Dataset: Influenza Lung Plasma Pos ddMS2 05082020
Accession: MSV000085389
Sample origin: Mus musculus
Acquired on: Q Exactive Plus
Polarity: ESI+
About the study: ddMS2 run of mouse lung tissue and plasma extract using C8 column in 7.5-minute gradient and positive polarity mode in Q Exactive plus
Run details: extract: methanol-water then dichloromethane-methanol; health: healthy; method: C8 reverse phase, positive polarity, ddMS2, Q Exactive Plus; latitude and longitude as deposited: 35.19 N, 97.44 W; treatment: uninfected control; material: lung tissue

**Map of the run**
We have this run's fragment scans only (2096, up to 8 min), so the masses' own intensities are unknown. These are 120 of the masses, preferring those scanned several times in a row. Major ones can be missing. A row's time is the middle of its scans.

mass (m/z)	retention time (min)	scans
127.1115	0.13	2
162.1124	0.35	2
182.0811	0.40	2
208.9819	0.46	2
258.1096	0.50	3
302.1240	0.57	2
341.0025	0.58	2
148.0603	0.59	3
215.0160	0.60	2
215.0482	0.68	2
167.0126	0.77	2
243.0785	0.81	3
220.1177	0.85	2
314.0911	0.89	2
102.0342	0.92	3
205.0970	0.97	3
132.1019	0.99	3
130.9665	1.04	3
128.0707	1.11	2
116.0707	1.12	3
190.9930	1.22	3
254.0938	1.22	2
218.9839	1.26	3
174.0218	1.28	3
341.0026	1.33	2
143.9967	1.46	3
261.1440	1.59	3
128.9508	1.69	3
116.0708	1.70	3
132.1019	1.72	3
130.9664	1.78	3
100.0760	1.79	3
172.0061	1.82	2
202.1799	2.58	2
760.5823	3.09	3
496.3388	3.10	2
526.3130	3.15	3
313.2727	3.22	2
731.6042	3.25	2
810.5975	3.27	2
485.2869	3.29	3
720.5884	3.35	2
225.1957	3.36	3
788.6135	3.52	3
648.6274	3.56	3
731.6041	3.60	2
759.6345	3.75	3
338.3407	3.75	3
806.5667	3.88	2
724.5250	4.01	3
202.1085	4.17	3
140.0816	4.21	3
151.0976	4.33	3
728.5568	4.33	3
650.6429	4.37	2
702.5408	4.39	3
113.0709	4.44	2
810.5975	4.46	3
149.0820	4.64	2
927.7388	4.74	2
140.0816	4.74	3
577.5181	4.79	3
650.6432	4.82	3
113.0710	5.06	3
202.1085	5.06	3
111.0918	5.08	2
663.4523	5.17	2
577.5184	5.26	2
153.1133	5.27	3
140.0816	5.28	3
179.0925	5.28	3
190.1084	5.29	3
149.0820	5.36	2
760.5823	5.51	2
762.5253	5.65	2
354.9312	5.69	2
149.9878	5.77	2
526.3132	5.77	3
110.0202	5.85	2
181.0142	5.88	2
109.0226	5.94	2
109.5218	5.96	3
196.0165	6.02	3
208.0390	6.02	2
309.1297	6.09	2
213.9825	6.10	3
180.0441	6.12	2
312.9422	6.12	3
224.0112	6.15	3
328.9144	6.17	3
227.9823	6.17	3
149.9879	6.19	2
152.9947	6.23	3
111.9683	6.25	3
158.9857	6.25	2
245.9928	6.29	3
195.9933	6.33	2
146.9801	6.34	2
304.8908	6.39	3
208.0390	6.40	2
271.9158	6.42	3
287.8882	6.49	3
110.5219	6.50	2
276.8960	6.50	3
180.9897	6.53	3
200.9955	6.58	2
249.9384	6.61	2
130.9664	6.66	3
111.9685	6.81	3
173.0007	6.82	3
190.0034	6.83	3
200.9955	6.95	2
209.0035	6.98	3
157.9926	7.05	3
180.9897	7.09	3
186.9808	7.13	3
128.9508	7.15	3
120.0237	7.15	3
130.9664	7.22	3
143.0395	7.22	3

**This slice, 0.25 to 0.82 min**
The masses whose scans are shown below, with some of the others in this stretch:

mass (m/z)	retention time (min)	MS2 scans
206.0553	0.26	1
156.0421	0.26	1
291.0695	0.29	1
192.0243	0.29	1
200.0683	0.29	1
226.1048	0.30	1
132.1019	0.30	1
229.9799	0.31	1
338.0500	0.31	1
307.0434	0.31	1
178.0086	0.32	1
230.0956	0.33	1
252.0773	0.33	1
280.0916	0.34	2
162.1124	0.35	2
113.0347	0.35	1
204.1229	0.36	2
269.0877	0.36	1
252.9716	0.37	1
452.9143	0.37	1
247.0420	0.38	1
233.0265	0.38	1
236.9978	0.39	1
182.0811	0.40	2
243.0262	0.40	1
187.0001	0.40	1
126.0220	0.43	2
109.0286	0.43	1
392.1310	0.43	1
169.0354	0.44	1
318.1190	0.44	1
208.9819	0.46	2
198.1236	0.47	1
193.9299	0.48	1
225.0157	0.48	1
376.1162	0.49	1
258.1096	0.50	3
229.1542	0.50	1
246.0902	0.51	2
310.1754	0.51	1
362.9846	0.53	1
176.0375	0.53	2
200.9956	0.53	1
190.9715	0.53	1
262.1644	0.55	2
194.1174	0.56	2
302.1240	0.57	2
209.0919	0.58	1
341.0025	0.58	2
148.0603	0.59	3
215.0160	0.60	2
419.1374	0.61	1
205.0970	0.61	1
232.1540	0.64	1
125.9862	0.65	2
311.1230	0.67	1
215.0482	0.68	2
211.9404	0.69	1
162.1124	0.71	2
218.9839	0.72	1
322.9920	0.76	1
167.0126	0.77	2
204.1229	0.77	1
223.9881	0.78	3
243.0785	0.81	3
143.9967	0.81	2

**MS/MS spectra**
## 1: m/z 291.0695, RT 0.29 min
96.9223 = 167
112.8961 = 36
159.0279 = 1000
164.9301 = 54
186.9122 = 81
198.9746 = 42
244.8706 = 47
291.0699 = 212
C10H12N4O5, seen as [M+Na]+; assigned to Inosine, O=c1nc[nH]c2c1ncn2C1OC(CO)C(O)C1O.
Assigned peaks: 291.0699 = C10H12N4NaO5+ (precursor) | 159.0279 = C5H4N4NaO+
Chance of each structure for C10H12N4O5 [M+Na]+: Inosine, O=c1nc[nH]c2c1ncn2C1OC(CO)C(O)C1O (0.96) | other (0.04)

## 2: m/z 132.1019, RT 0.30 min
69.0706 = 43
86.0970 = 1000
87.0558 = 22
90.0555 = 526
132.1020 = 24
[M+H]+ of C6H13NO2; a weak lead is Leucine, CC(C)CC(N)C(=O)O or something close to it.
Assigned peaks: 132.1020 = C6H14NO2+ (precursor) | 90.0555 = C3H8NO2+ loss of C3H6 | 86.0970 = C5H12N+ loss of CH2O2 | 69.0706 = C5H9+ loss of CH5NO2

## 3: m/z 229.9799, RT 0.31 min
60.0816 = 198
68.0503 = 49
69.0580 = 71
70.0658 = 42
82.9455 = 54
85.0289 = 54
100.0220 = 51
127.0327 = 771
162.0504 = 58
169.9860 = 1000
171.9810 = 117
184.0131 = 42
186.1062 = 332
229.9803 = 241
No formula scored well. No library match.

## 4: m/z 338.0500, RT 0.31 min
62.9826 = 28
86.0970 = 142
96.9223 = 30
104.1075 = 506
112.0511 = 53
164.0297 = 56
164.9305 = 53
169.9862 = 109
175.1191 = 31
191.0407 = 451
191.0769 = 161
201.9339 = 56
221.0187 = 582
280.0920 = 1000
By mass alone: 112.0511 C4H6N3O+, 104.1075 C5H14NO+, 86.0970 C5H12N+. Possible markers: 104.1075 (choline). No formula scored well. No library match.

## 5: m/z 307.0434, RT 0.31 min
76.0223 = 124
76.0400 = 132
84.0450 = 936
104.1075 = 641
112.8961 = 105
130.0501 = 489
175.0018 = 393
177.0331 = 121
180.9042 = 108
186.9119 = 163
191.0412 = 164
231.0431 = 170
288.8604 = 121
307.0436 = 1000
Appears at about the same time as scan 1, and together they fit one molecule, C10H12N4O5, as [M+Na]+ there and [M+K]+ here. So this ion is probably C10H12KN4O5+.
Assigned peaks: 307.0436 = C10H12KN4O5+ (precursor) | 191.0412 = C4H7N4O5+ | 175.0018 = C5H4KN4O+ | 130.0501 = C5H8NO3+ | 84.0450 = C4H6NO+ | 76.0400 = C2H6NO2+

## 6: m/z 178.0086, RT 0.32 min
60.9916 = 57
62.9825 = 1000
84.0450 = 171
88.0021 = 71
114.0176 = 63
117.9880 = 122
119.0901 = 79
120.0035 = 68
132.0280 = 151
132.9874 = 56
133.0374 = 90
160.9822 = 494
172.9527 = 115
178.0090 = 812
Likely inorganic or metal-containing ion. This scan alone may not settle the call.

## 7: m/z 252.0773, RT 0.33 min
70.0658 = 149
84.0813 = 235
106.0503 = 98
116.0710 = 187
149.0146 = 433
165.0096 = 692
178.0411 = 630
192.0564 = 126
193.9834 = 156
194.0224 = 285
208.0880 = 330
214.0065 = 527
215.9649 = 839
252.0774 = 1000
Composition C9H15N3NaO2S+; not identified further. This ion alone may not settle the call.
Assigned peaks: 252.0774 = C9H15N3NaO2S+ (precursor) | 208.0880 = C8H15N3NaS+ loss of CO2 | 192.0564 = C7H11N3NaS+ loss of C2H4O2 | 178.0411 = C6H9N3NaS+ loss of C3H6O2 | 165.0096 = C5H6N2NaOS+ loss of C4H9NO | 149.0146 = C5H6N2NaS+ | 116.0710 = C5H10NO2+ | 84.0813 = C5H10N+ | 70.0658 = C4H8N+

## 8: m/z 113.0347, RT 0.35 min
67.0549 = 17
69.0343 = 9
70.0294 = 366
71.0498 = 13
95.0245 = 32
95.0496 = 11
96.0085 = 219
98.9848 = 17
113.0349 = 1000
[M+H]+ of C4H4N2O2, probably Uracil, O=c1cc[nH]c(=O)[nH]1.
Assigned peaks: 113.0349 = C4H5N2O2+ (precursor) | 96.0085 = C4H2NO2+ loss of NH3 | 95.0245 = C4H3N2O+ loss of H2O | 70.0294 = C3H4NO+ loss of HNCO
Chance of each structure for C4H4N2O2 [M+H]+: Uracil, O=c1cc[nH]c(=O)[nH]1 (0.80) | other (0.20)

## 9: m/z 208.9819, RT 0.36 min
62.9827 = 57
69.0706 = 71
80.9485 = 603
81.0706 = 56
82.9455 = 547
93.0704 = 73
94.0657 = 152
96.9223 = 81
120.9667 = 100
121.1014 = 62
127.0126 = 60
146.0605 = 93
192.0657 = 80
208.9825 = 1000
Composition C3H7NaO7P+; not identified further. This ion alone may not settle the call.

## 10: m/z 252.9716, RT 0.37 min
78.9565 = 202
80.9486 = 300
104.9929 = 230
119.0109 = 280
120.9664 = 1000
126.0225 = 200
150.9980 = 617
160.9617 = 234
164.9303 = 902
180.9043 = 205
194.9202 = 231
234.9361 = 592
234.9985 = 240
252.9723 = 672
No formula scored well. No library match.

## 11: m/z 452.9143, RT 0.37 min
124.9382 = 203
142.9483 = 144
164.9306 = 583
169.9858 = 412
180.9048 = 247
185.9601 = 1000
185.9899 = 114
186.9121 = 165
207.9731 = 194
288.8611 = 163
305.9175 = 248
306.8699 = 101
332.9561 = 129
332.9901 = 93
Likely inorganic or metal-containing ion.

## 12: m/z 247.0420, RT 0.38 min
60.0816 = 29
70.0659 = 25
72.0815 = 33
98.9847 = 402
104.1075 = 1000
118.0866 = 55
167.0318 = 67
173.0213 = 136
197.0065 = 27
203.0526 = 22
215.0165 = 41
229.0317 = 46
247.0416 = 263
Ion formula probably C7H12NaO8+. Some main peaks are unassigned, so the spectrum may be mixed.

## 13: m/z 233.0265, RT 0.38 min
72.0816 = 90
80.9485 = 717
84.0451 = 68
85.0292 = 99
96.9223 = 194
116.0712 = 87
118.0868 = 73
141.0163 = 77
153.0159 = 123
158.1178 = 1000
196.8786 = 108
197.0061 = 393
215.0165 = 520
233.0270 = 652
Likely formula C6H10O8 ([M+Na]+, ion C6H10NaO8+).

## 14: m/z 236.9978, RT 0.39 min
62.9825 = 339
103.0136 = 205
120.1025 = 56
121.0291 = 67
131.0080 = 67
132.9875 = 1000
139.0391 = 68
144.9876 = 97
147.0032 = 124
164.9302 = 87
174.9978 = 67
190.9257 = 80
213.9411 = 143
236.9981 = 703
No formula scored well. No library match.

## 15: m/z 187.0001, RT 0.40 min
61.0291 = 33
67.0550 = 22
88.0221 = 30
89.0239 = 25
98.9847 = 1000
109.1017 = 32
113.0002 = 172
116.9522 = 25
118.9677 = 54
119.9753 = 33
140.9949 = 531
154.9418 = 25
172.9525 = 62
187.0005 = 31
[M+H]+ of C3H7O7P. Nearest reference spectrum 3-phosphoglyceric acid, O=C(O)C(O)COP(=O)(O)O; the fit is partial, so an isomer is as likely. Ambiguous: 2-phosphoglyceric acid (O=C(O)C(CO)OP(=O)(O)O) fits too.
Assigned peaks: 187.0005 = C3H8O7P+ (precursor) | 140.9949 = C2H6O5P+ loss of CH2O2 | 98.9847 = H4O4P+ loss of C3H4O3 | 89.0239 = C3H5O3+ loss of H3PO4 | 61.0291 = C2H5O2+

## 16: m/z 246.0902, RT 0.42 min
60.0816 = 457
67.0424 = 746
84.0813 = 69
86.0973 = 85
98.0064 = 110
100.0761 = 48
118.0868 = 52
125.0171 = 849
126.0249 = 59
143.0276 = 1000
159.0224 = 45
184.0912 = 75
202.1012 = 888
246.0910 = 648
Likely formula C9H16N3O3S ([M]+, ion C9H16N3O3S+).
Assigned peaks: 246.0910 = C9H16N3O3S+ (precursor) | 202.1012 = C8H16N3OS+ loss of CO2 | 184.0912 = C8H14N3S+ loss of CH2O3 | 159.0224 = C5H7N2O2S+ loss of C4H9NO | 143.0276 = C5H7N2OS+ | 125.0171 = C5H5N2S+ | 118.0868 = C5H12NO2+ | 100.0761 = C5H10NO+ | 98.0064 = C4H4NS+ | 86.0973 = C5H12N+ | 84.0813 = C5H10N+ | 60.0816 = C3H10N+
Chance of each structure: C[N+](C)(C)C(C(=O)[O-])C(O)c1c[nH]c(=S)[nH]1 as [M+H]+ (0.27) | C[N+](C)(C)C(Cc1cnc(SO)[nH]1)C(=O)O as [M]+ (0.21) | other (0.52)

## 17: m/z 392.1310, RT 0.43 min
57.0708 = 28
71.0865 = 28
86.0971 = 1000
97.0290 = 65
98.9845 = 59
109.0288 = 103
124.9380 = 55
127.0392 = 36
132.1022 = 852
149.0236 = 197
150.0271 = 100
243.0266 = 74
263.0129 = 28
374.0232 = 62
By mass alone: 132.1022 C6H14NO2+, 109.0288 C6H5O2+, 97.0290 C5H5O2+, 86.0971 C5H12N+. Possible markers: 86.0971 (leucine or isoleucine immonium). Ranked ion formulas (unconfirmed): C17H23NNaO8+, score 0.22. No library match.

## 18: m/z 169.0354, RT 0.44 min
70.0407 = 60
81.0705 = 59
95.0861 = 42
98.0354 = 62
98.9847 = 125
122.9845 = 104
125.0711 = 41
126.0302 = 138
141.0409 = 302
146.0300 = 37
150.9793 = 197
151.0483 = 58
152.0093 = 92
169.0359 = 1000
[M+H]+ of C5H4N4O3; best candidate, uncertain: Uric acid, O=c1[nH]c(=O)c2[nH]c(O)nc2[nH]1.

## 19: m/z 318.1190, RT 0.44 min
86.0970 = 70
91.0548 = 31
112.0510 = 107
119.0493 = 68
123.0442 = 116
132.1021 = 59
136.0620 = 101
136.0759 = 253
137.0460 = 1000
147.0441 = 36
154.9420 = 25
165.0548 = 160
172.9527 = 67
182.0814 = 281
By mass alone: 112.0510 C4H6N3O+, 86.0970 C5H12N+. Ranked ion formulas (unconfirmed): C14H16N5O4+, score 0.35; C14H24NO3S2+, score 0.28. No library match.

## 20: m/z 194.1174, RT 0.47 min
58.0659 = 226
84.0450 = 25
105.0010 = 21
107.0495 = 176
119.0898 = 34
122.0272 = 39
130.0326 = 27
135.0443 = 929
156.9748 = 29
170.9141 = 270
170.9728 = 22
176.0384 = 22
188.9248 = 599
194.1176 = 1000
[M]+ of C11H16NO2; a weak lead is (4-carboxyphenyl)methyl-trimethylazanium, C[N+](C)(C)Cc1ccc(C(=O)O)cc1 or something close to it.
Assigned peaks: 194.1176 = C11H16NO2+ (precursor) | 135.0443 = C8H7O2+ loss of C3H9N | 107.0495 = C7H7O+ loss of C4H9NO | 58.0659 = C3H8N+
Chance of each structure for C11H16NO2 [M]+: (4-carboxyphenyl)methyl-trimethylazanium, C[N+](C)(C)Cc1ccc(C(=O)O)cc1 (0.45) | (3-carboxyphenyl)methyl-trimethylazanium, C[N+](C)(C)Cc1cccc(C(=O)O)c1 (0.03) | other (0.52)

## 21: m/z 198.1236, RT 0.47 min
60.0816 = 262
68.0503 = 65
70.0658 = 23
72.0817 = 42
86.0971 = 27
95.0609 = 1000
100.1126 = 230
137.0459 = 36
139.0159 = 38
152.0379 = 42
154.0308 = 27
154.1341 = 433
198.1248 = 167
[M+H]+ of C9H15N3O2; best candidate, uncertain: Hercynine, C[N+](C)(C)C(Cc1cnc[nH]1)C(=O)[O-]. Likely class: Carboxylic acids and derivatives.
Assigned peaks: 198.1248 = C9H16N3O2+ (precursor) | 154.1341 = C8H16N3+ loss of CO2 | 100.1126 = C6H14N+ loss of C3H2N2O2 | 95.0609 = C5H7N2+ | 72.0817 = C4H10N+ | 68.0503 = C4H6N+ | 60.0816 = C3H10N+
Chance of each structure for C9H15N3O2 [M+H]+: Hercynine, C[N+](C)(C)C(Cc1cnc[nH]1)C(=O)[O-] (0.69) | other (0.31)

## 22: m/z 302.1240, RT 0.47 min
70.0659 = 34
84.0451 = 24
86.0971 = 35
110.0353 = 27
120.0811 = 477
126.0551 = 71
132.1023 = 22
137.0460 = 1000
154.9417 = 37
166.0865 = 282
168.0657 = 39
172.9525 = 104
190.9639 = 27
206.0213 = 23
By mass alone: 120.0811 C8H10N+. Possible markers: 120.0811 (phenylalanine immonium). Ranked ion formulas (unconfirmed): C14H24NO2S2+, score 0.38. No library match.

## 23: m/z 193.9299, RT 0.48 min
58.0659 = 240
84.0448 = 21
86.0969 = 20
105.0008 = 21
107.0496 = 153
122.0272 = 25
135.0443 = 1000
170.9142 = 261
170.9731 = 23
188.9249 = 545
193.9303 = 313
Likely inorganic or metal-containing ion. This scan alone may not settle the call.

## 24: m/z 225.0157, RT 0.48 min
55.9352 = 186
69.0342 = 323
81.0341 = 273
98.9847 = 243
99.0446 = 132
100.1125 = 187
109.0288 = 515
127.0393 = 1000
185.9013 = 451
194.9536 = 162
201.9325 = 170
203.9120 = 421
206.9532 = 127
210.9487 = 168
Ion formula probably C6H10O7P+.
Assigned peaks: 127.0393 = C6H7O3+ loss of H3PO4 | 109.0288 = C6H5O2+ | 99.0446 = C5H7O2+ | 98.9847 = H4O4P+ | 81.0341 = C5H5O+ | 69.0342 = C4H5O+

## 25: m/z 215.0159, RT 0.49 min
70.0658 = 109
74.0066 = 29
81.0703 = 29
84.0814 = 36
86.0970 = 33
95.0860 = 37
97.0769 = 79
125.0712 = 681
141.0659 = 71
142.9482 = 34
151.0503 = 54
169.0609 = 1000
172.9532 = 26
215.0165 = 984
No formula scored well. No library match.

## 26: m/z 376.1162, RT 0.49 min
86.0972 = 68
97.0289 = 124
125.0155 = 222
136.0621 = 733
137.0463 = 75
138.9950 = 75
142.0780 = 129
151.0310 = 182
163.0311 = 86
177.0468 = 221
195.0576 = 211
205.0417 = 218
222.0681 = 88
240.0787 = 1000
By mass alone: 137.0463 C5H5N4O+, 136.0621 C5H6N5+, 97.0289 C5H5O2+, 86.0972 C5H12N+. Possible markers: 136.0621 (protonated adenine). Ranked ion formulas (unconfirmed): C17H19ClN5O3+, score 0.15. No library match.

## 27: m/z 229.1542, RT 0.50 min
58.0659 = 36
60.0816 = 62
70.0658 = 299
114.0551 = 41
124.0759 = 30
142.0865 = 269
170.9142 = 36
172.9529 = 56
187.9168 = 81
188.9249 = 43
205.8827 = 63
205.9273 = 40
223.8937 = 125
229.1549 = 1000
Likely formula C11H20N2O3 ([M+H]+, ion C11H21N2O3+).
Assigned peaks: 229.1549 = C11H21N2O3+ (precursor) | 142.0865 = C7H12NO2+ loss of C4H9NO | 124.0759 = C7H10NO+ | 114.0551 = C5H8NO2+ | 70.0658 = C4H8N+ | 60.0816 = C3H10N+ | 58.0659 = C3H8N+

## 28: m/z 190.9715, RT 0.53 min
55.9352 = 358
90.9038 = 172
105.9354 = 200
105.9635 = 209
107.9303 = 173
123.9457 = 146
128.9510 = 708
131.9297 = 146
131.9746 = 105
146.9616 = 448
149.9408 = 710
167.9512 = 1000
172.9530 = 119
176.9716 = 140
Likely inorganic or metal-containing ion.

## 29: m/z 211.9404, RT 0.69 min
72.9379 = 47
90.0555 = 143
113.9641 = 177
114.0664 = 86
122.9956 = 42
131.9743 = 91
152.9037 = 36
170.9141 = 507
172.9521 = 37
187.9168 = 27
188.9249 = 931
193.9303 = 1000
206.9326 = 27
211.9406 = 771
Likely inorganic or metal-containing ion.

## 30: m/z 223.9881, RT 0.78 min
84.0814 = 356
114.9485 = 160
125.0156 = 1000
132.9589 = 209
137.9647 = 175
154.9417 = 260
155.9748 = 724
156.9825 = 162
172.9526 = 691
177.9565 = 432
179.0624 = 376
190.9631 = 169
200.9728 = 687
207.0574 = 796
Likely inorganic or metal-containing ion.

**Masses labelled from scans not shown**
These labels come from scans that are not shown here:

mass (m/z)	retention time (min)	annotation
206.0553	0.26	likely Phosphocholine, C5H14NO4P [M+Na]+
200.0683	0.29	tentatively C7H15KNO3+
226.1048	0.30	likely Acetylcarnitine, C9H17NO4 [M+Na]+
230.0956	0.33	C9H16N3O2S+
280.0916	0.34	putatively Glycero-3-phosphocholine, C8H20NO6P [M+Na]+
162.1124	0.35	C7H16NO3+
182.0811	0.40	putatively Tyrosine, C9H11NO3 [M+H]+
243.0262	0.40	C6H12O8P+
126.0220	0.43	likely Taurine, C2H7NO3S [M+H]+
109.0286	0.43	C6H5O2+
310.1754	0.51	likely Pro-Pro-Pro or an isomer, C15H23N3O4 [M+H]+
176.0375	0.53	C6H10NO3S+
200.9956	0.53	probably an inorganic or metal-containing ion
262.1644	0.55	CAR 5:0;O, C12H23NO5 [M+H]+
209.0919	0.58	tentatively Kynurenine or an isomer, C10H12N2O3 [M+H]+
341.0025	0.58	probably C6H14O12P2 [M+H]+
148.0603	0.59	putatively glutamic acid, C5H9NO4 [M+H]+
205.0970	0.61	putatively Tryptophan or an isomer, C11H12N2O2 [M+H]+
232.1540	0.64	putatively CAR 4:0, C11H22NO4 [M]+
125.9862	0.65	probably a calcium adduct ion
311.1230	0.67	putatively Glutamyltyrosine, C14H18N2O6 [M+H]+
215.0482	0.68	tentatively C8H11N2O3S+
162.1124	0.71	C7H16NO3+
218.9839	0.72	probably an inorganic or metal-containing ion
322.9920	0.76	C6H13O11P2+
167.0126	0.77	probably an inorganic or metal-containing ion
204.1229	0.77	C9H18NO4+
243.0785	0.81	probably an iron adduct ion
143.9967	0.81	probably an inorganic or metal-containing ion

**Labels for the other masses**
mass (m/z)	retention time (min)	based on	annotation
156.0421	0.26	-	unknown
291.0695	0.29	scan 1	Inosine, C10H12N4O5 [M+Na]+
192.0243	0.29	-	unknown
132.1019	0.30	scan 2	tentatively Leucine or an isomer, C6H13NO2 [M+H]+
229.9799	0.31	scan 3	unknown
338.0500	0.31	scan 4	unknown
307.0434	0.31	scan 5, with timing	probably [M+K]+ of the molecule that gives 291.0695 (Inosine)
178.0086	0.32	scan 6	probably an inorganic or metal-containing ion
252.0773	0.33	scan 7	probably C9H15N3NaO2S+
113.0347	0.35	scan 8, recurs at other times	likely Uracil, C4H4N2O2 [M+H]+ (perhaps background, or a peak's tail)
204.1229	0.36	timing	probably [M+H]+ of the molecule that gives 226.1048 (likely Acetylcarnitine)
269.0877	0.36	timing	probably [M+H]+ of the molecule that gives 291.0695 (Inosine)
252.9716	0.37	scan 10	unknown
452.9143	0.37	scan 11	probably an inorganic or metal-containing ion
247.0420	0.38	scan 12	tentatively C7H12NaO8+ (the spectrum may be mixed)
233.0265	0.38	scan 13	probably C6H10O8 [M+Na]+
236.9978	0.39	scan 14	unknown
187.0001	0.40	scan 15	tentatively 3-phosphoglyceric acid or an isomer, C3H7O7P [M+H]+
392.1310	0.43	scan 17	unknown
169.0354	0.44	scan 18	tentatively Uric acid, C5H4N4O3 [M+H]+
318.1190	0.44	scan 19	unknown
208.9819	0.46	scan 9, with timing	probably [M+Na]+ of the molecule that gives 187.0001 (tentatively 3-phosphoglyceric acid or an isomer)
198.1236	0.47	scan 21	tentatively Hercynine, C9H15N3O2 [M+H]+
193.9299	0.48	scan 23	probably an inorganic or metal-containing ion
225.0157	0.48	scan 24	tentatively C6H10O7P+
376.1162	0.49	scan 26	unknown
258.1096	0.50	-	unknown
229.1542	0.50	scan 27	probably C11H20N2O3 [M+H]+
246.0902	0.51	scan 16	probably C9H16N3O3S [M]+
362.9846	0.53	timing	probably [M+Na]+ of the molecule that gives 341.0025 (C6H14O12P2)
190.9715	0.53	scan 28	probably an inorganic or metal-containing ion
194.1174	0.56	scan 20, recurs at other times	tentatively (4-carboxyphenyl)methyl-trimethylazanium or an isomer, C11H16NO2 [M]+, usually a lab contaminant (perhaps background, or a peak's tail)
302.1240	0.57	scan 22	unknown
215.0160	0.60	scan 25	unknown
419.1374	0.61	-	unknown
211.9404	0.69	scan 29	probably an inorganic or metal-containing ion
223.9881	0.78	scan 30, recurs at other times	probably an inorganic or metal-containing ion (perhaps background, or a peak's tail)

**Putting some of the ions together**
- At 0.29 min, 3 masses probably come from one molecule, Inosine (C10H12N4O5): 291.0695 [M+Na]+, 269.0877 [M+H]+ and 307.0434 [M+K]+.
- At 0.30 min, 2 masses probably come from one molecule, likely Acetylcarnitine (C9H17NO4): 226.1048 [M+Na]+ and 204.1229 [M+H]+.
- At 0.40 min, 2 masses probably come from one molecule, tentatively 3-phosphoglyceric acid or an isomer (C3H7O7P): 187.0001 [M+H]+ and 208.9819 [M+Na]+.
- At 0.58 min, 2 masses probably come from one molecule, C6H14O12P2: 341.0025 [M+H]+ and 362.9846 [M+Na]+.